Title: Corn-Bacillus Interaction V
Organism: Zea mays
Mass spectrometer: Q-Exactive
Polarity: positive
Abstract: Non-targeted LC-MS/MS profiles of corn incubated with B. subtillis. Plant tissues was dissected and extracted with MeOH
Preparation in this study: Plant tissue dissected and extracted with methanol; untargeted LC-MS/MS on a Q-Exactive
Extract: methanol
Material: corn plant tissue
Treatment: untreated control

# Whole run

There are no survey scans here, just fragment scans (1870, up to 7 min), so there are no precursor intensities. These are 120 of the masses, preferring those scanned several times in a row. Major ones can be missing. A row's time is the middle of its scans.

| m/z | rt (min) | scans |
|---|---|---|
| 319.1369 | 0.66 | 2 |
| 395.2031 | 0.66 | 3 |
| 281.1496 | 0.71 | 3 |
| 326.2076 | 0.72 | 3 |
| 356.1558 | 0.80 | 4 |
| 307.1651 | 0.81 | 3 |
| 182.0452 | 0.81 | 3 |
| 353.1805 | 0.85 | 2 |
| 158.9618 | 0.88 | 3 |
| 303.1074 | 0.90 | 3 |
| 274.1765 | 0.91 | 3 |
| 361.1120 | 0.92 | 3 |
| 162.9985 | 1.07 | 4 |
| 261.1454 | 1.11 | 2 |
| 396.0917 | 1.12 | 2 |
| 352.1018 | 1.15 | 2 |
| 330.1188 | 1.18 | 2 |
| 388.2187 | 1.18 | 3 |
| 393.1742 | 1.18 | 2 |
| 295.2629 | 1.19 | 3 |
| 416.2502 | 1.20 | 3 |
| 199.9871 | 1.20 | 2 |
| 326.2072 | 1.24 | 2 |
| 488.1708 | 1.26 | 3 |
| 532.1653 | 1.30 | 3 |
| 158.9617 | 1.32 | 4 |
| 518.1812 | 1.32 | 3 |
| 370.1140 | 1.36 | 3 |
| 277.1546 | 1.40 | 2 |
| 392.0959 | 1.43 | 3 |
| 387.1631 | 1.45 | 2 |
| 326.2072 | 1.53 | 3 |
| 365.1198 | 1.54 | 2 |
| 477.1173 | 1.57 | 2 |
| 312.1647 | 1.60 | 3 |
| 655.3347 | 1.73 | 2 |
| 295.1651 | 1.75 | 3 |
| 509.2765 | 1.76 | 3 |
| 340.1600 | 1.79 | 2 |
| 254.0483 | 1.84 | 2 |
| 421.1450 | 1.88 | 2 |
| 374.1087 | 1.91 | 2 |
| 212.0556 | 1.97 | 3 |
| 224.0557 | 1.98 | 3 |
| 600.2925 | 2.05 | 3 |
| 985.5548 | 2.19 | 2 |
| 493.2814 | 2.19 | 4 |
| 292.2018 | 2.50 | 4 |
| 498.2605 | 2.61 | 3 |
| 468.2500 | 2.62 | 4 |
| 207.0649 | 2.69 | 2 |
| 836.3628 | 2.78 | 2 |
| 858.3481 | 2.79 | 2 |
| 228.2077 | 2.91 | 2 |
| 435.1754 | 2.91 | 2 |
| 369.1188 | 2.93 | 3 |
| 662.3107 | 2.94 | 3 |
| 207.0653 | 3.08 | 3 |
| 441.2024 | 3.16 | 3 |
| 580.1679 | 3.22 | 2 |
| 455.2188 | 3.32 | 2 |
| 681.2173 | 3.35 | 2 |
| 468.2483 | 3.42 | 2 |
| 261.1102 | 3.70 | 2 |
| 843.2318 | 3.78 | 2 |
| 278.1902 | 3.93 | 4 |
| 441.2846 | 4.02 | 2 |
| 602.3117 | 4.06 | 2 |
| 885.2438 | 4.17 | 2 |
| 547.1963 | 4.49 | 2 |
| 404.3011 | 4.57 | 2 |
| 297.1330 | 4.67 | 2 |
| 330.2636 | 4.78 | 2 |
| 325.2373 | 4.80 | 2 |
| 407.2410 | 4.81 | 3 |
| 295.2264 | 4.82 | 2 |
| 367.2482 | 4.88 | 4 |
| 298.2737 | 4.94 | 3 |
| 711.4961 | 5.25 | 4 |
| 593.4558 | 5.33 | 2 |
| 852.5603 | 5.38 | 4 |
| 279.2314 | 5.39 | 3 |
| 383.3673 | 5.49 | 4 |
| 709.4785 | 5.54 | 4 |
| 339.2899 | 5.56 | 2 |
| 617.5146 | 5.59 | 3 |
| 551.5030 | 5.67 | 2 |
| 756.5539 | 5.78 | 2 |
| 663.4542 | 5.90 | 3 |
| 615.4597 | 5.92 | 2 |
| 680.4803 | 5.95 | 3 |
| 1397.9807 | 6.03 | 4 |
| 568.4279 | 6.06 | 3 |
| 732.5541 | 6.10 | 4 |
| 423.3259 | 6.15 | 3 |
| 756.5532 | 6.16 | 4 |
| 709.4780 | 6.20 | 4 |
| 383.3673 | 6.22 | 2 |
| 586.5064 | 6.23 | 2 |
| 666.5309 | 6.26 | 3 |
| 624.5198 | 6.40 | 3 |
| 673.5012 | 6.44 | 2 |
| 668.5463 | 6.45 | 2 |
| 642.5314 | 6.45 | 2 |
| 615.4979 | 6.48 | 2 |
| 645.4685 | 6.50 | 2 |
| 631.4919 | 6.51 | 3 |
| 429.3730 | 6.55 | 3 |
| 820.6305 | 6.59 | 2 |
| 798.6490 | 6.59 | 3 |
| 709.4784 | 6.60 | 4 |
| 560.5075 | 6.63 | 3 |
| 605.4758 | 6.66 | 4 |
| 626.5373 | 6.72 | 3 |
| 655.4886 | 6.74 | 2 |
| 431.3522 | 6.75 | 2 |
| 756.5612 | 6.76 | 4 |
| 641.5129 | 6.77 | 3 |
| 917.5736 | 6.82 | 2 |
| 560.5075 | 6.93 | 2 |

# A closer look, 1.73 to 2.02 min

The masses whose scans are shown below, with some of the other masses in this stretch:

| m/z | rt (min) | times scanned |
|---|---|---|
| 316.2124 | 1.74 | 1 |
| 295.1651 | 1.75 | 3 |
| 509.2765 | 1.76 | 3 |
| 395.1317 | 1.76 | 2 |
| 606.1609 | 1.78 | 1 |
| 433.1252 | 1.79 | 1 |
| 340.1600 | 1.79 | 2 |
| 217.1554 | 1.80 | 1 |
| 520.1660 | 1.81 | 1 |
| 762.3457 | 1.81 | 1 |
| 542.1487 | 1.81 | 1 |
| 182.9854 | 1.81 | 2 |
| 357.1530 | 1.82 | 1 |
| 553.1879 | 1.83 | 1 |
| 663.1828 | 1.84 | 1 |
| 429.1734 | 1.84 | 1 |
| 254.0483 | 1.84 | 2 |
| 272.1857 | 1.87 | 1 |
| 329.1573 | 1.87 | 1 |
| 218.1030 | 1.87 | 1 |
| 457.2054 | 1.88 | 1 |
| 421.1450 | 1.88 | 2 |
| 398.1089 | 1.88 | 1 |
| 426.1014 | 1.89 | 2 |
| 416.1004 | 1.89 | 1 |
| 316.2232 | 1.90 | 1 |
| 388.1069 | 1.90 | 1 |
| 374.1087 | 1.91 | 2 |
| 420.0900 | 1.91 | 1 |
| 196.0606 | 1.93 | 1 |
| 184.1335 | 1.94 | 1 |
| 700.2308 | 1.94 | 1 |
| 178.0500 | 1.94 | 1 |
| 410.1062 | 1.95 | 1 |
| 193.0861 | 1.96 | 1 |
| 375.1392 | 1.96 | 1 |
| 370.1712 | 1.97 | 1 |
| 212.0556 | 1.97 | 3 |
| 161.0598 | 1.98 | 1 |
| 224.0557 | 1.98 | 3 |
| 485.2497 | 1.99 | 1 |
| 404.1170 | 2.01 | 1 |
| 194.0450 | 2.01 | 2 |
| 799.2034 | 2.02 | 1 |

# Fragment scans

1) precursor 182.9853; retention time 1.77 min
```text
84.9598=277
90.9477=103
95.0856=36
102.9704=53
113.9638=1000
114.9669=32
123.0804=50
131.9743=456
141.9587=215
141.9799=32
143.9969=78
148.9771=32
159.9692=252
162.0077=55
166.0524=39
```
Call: Reads as inorganic or metal-containing ion.

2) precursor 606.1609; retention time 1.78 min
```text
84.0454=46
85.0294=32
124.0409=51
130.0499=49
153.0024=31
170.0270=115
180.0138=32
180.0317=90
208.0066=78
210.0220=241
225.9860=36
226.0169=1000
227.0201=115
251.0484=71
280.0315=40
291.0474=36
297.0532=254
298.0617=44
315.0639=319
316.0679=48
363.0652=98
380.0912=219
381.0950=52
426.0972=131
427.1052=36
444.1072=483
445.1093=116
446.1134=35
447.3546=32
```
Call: Best ion formula, uncertain: C23H32N3O14S+.
Fragment ions:
- 84.0454 C4H6NO+
- 130.0499 C5H8NO3+
- 170.0270 C7H8NO2S+
- 208.0066 C9H6NO3S+
- 210.0220 C9H8NO3S+
- 226.0169 C9H8NO4S+
- 380.0912 C16H18N3O6S+
- 426.0972 C17H20N3O8S+
- 444.1072 C17H22N3O9S+

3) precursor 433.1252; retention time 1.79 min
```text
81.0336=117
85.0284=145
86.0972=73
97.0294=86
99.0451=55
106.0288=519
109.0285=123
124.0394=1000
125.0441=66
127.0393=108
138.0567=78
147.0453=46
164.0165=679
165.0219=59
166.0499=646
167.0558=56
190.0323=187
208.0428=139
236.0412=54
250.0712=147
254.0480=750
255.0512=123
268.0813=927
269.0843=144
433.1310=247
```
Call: Low-mass fragments fit 127.0393 C6H7O3+, 99.0451 C5H7O2+, 97.0294 C5H5O2+, 86.0972 C5H12N+, 85.0284 C4H5O2+. No formula scored well. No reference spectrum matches.

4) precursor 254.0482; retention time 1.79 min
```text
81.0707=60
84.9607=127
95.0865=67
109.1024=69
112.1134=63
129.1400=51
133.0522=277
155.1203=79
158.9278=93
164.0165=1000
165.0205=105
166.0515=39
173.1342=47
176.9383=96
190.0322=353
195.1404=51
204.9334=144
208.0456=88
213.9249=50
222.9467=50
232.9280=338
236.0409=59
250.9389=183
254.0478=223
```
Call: Losses from the precursor: CH2O2 + H2O to 190.0322. Low-mass fragments fit 95.0865 C7H11+, 81.0707 C6H9+. No formula scored well. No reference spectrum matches.

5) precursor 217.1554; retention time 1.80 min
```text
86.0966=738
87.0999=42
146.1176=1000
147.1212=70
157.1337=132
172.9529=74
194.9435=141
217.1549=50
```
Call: Likely formula C10H20N2O3 ([M+H]+, ion C10H21N2O3+). This scan alone may not settle the call.
Fragment ions:
- 86.0966 C5H12N+
- 146.1176 C7H16NO2+ (loss of C3H5NO)
- 157.1337 C8H17N2O+ (loss of C2H4O2)
- 217.1549 C10H21N2O3+ precursor

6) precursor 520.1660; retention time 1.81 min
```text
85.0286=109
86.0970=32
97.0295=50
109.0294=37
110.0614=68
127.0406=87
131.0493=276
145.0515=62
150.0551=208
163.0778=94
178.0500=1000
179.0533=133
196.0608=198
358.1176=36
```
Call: Likely formula C21H29NO14 ([M+H]+, ion C21H30NO14+).
Fragment ions:
- 85.0286 C4H5O2+
- 97.0295 C5H5O2+
- 131.0493 C9H7O+
- 150.0551 C8H8NO2+
- 178.0500 C9H8NO3+
- 196.0608 C9H10NO4+

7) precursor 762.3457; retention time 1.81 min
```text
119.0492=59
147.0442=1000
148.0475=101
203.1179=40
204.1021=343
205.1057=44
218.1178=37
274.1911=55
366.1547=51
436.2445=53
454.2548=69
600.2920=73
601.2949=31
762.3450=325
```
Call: Likely formula C37H51N3O14 ([M+H]+, ion C37H52N3O14+).
Structure candidates for C37H51N3O14 [M+H]+, most likely first:
- O=C(C=Cc1ccc(OC2OC(CO)C(O)C(O)C2O)cc1)NCCCCNCCCNC(=O)C=Cc1ccc(OC2OC(CO)C(O)C(O)C2O)cc1 (in silico): 13%
- not listed: 87%
Fragment ions:
- 119.0492 C8H7O+
- 147.0442 C9H7O2+
- 203.1179 C12H15N2O+
- 204.1021 C12H14NO2+
- 274.1911 C16H24N3O+
- 366.1547 C18H24NO7+
- 436.2445 C22H34N3O6+
- 454.2548 C22H36N3O7+
- 600.2920 C31H42N3O9+
- 762.3450 C37H52N3O14+ precursor

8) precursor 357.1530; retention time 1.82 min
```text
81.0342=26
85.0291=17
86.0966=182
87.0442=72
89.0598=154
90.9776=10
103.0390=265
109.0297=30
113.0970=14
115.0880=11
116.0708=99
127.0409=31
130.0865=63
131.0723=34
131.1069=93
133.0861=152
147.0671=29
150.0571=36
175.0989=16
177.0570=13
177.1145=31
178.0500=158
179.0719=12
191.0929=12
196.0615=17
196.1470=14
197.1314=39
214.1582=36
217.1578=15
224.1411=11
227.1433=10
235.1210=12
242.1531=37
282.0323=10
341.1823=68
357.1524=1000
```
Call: Low-mass fragments fit 116.0708 C5H10NO2+, 113.0970 C7H13O+, 103.0390 C4H7O3+, 89.0598 C4H9O2+, 87.0442 C4H7O2+, 86.0966 C5H12N+, 85.0291 C4H5O2+, 81.0342 C5H5O+. No formula scored well. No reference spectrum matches.

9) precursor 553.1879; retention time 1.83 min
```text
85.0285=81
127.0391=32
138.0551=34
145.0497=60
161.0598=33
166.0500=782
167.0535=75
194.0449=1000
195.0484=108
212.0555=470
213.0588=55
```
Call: [M+NH4]+ of C21H29NO15; a weak lead is DIBOA dihexose, COc1ccc2c(c1)OC(OC1OC(CO)C(O)C(OC3OC(CO)C(O)C(O)C3O)C1O)C(=O)N2O or something close to it.
Structure candidates for C21H29NO15 [M+NH4]+, most likely first:
- DIBOA dihexose, COc1ccc2c(c1)OC(OC1OC(CO)C(O)C(OC3OC(CO)C(O)C(O)C3O)C1O)C(=O)N2O: 26%
- COc1ccc2c(c1)OC(OC1OC(CO)C(O)C(O)C1O)C(=O)N2OC1OC(CO)C(O)C(O)C1O: 13%
- COc1ccc2c(c1)OC(OC1OC(COC3OC(CO)C(O)C(O)C3O)C(O)C(O)C1O)C(=O)N2O (in silico): 5%
- COc1ccc2c(c1)OC(OC1OC(CO)C(OC3OC(CO)C(O)C(O)C3O)C(O)C1O)C(=O)N2O (in silico): 3%
- DIMBOA + O-Hex-Hex, COc1ccc2c(c1)OC(OC1OC(CO)C(O)C(O)C1OC1OC(CO)C(O)C(O)C1O)C(=O)N2O (in silico): 3%
- not listed: 50%
Fragment ions:
- 85.0285 C4H5O2+
- 145.0497 C6H9O4+
- 166.0500 C8H8NO3+
- 194.0449 C9H8NO4+
- 212.0555 C9H10NO5+

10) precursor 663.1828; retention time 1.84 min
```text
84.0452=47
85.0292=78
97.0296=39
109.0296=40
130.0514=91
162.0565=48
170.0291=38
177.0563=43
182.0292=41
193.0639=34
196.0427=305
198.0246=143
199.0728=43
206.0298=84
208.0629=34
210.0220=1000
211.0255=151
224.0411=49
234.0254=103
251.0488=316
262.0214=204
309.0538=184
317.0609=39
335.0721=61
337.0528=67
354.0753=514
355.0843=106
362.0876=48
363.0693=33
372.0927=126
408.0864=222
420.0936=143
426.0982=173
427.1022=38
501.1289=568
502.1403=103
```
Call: Best ion formula, uncertain: C25H35N4O15S+.
Fragment ions:
- 84.0452 C4H6NO+
- 85.0292 C4H5O2+
- 182.0292 C4H8NO7+
- 196.0427 C9H10NO2S+
- 198.0246 C4H8NO8+
- 206.0298 C6H8NO7+
- 210.0220 C9H8NO3S+
- 224.0411 C6H10NO8+
- 234.0254 C7H8NO8+
- 501.1289 C19H25N4O10S+
- 502.1403 C21H28NO11S+

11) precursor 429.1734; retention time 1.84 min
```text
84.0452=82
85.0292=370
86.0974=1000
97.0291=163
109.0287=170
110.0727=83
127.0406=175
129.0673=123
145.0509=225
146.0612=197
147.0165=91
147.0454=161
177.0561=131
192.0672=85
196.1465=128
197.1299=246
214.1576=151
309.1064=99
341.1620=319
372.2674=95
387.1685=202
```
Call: Low-mass fragments fit 97.0291 C5H5O2+, 86.0974 C5H12N+, 85.0292 C4H5O2+, 84.0452 C4H6NO+. No formula scored well. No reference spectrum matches.

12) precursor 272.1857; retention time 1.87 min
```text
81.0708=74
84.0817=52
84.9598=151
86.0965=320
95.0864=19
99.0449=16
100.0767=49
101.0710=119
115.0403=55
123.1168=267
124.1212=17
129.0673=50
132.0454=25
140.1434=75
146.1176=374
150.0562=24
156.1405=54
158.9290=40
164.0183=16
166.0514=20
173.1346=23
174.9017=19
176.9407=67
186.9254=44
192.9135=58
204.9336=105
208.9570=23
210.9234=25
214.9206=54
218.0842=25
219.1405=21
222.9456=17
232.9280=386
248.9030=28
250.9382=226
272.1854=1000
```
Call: Best ion formula, uncertain: C14H26NO4+.

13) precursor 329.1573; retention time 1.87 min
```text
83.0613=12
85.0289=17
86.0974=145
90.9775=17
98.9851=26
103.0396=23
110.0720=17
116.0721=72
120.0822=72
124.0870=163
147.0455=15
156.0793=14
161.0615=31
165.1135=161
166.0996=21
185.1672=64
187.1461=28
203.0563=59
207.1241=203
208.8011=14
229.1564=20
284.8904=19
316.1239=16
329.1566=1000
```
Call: Low-mass fragments fit 103.0396 C4H7O3+, 86.0974 C5H12N+, 85.0289 C4H5O2+, 83.0613 C4H7N2+. No formula scored well. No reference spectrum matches.

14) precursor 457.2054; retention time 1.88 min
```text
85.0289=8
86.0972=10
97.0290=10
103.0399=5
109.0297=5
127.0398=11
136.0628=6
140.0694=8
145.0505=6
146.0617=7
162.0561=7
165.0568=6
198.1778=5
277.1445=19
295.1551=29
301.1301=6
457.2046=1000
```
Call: Low-mass fragments fit 127.0398 C6H7O3+, 103.0399 C4H7O3+, 97.0290 C5H5O2+, 86.0972 C5H12N+, 85.0289 C4H5O2+. No formula scored well. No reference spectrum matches.

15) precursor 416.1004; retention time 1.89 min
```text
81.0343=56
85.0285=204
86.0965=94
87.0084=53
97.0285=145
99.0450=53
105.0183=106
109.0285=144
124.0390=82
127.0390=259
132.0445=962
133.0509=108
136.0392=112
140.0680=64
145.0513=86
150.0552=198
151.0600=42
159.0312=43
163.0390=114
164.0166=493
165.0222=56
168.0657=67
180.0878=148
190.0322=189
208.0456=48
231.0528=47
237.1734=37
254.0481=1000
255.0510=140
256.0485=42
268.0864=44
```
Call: Losses from the precursor: C6H10O5 to 254.0481. Low-mass fragments fit 105.0183 C3H5O4+, 99.0450 C5H7O2+, 87.0084 C3H3O3+, 86.0965 C5H12N+, 85.0285 C4H5O2+, 81.0343 C5H5O+. Tentative formulas, best first: C17H22NO9S+, score 0.26. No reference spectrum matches.

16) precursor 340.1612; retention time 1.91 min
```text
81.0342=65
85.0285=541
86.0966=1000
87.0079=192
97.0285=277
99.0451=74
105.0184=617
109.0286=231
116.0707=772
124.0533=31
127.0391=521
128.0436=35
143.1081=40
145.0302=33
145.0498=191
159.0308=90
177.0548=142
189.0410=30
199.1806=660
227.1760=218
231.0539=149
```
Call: The ion is C13H26NO9+. This scan alone may not settle the call.
Fragment ions:
- 81.0342 C5H5O+
- 85.0285 C4H5O2+
- 87.0079 C3H3O3+
- 97.0285 C5H5O2+
- 99.0451 C5H7O2+
- 105.0184 C3H5O4+
- 109.0286 C6H5O2+
- 127.0391 C6H7O3+
- 145.0498 C6H9O4+
- 177.0548 C10H9O3+

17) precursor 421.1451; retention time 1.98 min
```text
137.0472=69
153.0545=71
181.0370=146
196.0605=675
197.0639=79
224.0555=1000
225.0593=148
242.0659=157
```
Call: Likely COc1ccc2c(c1OC)OC(OC1OC(CO)C(O)C(O)C1O)C(=O)N2O or a close isomer (C16H21NO11, [M+NH4]+). Likely class: Organooxygen compounds.
Fragment ions:
- 153.0545 C8H9O3+
- 181.0370 C8H7NO4+•
- 196.0605 C9H10NO4+
- 224.0555 C10H10NO5+
- 242.0659 C10H12NO6+

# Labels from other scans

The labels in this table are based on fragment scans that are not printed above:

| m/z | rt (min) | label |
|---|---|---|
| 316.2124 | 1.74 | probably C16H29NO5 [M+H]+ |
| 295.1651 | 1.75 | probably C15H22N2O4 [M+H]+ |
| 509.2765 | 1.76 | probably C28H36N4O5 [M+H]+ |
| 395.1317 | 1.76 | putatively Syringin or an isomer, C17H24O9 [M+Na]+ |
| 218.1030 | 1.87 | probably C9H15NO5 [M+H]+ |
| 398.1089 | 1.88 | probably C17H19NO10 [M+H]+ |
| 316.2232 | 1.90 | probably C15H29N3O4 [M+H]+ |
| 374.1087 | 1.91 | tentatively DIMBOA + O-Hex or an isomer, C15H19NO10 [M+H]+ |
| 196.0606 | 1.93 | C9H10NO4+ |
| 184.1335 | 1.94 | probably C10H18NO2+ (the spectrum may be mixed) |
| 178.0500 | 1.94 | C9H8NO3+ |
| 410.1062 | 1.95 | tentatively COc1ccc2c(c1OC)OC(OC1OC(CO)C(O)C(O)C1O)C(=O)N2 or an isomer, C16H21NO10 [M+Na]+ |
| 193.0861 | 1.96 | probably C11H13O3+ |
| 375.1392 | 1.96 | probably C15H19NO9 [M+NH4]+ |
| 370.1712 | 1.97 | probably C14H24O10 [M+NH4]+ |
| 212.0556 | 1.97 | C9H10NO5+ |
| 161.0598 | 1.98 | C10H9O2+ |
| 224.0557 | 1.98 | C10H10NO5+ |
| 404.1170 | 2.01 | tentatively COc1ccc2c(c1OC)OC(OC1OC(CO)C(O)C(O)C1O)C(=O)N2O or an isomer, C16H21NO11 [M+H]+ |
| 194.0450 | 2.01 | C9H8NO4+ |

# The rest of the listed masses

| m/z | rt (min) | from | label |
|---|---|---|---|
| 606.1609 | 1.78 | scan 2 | tentatively C23H32N3O14S+ |
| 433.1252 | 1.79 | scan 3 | unknown |
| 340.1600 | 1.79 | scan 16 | probably C13H26NO9+ |
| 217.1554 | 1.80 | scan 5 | probably C10H20N2O3 [M+H]+ |
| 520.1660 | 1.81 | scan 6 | probably C21H29NO14 [M+H]+ |
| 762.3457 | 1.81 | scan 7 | probably C37H51N3O14 [M+H]+ |
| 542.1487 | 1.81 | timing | probably [M+Na]+ of the molecule that gives 520.1660 (C21H29NO14) |
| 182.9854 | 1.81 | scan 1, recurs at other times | probably an inorganic or metal-containing ion (perhaps background, or a peak's tail) |
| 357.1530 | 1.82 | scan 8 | unknown |
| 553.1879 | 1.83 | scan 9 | tentatively DIBOA dihexose or an isomer, C21H29NO15 [M+NH4]+ |
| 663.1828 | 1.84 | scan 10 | tentatively C25H35N4O15S+ |
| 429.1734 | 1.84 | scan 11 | unknown |
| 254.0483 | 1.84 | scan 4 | unknown |
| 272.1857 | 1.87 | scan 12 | tentatively C14H26NO4+ |
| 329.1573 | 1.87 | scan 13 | unknown |
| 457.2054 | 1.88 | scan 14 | unknown |
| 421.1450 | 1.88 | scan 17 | likely COc1ccc2c(c1OC)OC(OC1OC(CO)C(O)C(O)C1O)C(=O)N2O or an isomer, C16H21NO11 [M+NH4]+ |
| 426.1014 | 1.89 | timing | probably [M+Na]+ of the molecule that gives 421.1450 (C16H21NO11) |
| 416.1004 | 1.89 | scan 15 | unknown |
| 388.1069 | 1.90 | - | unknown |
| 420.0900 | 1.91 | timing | probably [M+Na]+ of the molecule that gives 398.1089 (C17H19NO10) |
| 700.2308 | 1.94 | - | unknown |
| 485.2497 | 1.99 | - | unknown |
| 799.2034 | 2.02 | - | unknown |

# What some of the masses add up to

- At 1.81 min, 2 masses probably come from one molecule, C21H29NO14: 520.1660 [M+H]+ and 542.1487 [M+Na]+.
- At 1.88 min, 2 masses probably come from one molecule, likely COc1ccc2c(c1OC)OC(OC1OC(CO)C(O)C(O)C1O)C(=O)N2O or an isomer (C16H21NO11): 421.1450 [M+NH4]+ and 426.1014 [M+Na]+.
- At 1.88 min, 2 masses probably come from one molecule, C17H19NO10: 398.1089 [M+H]+ and 420.0900 [M+Na]+.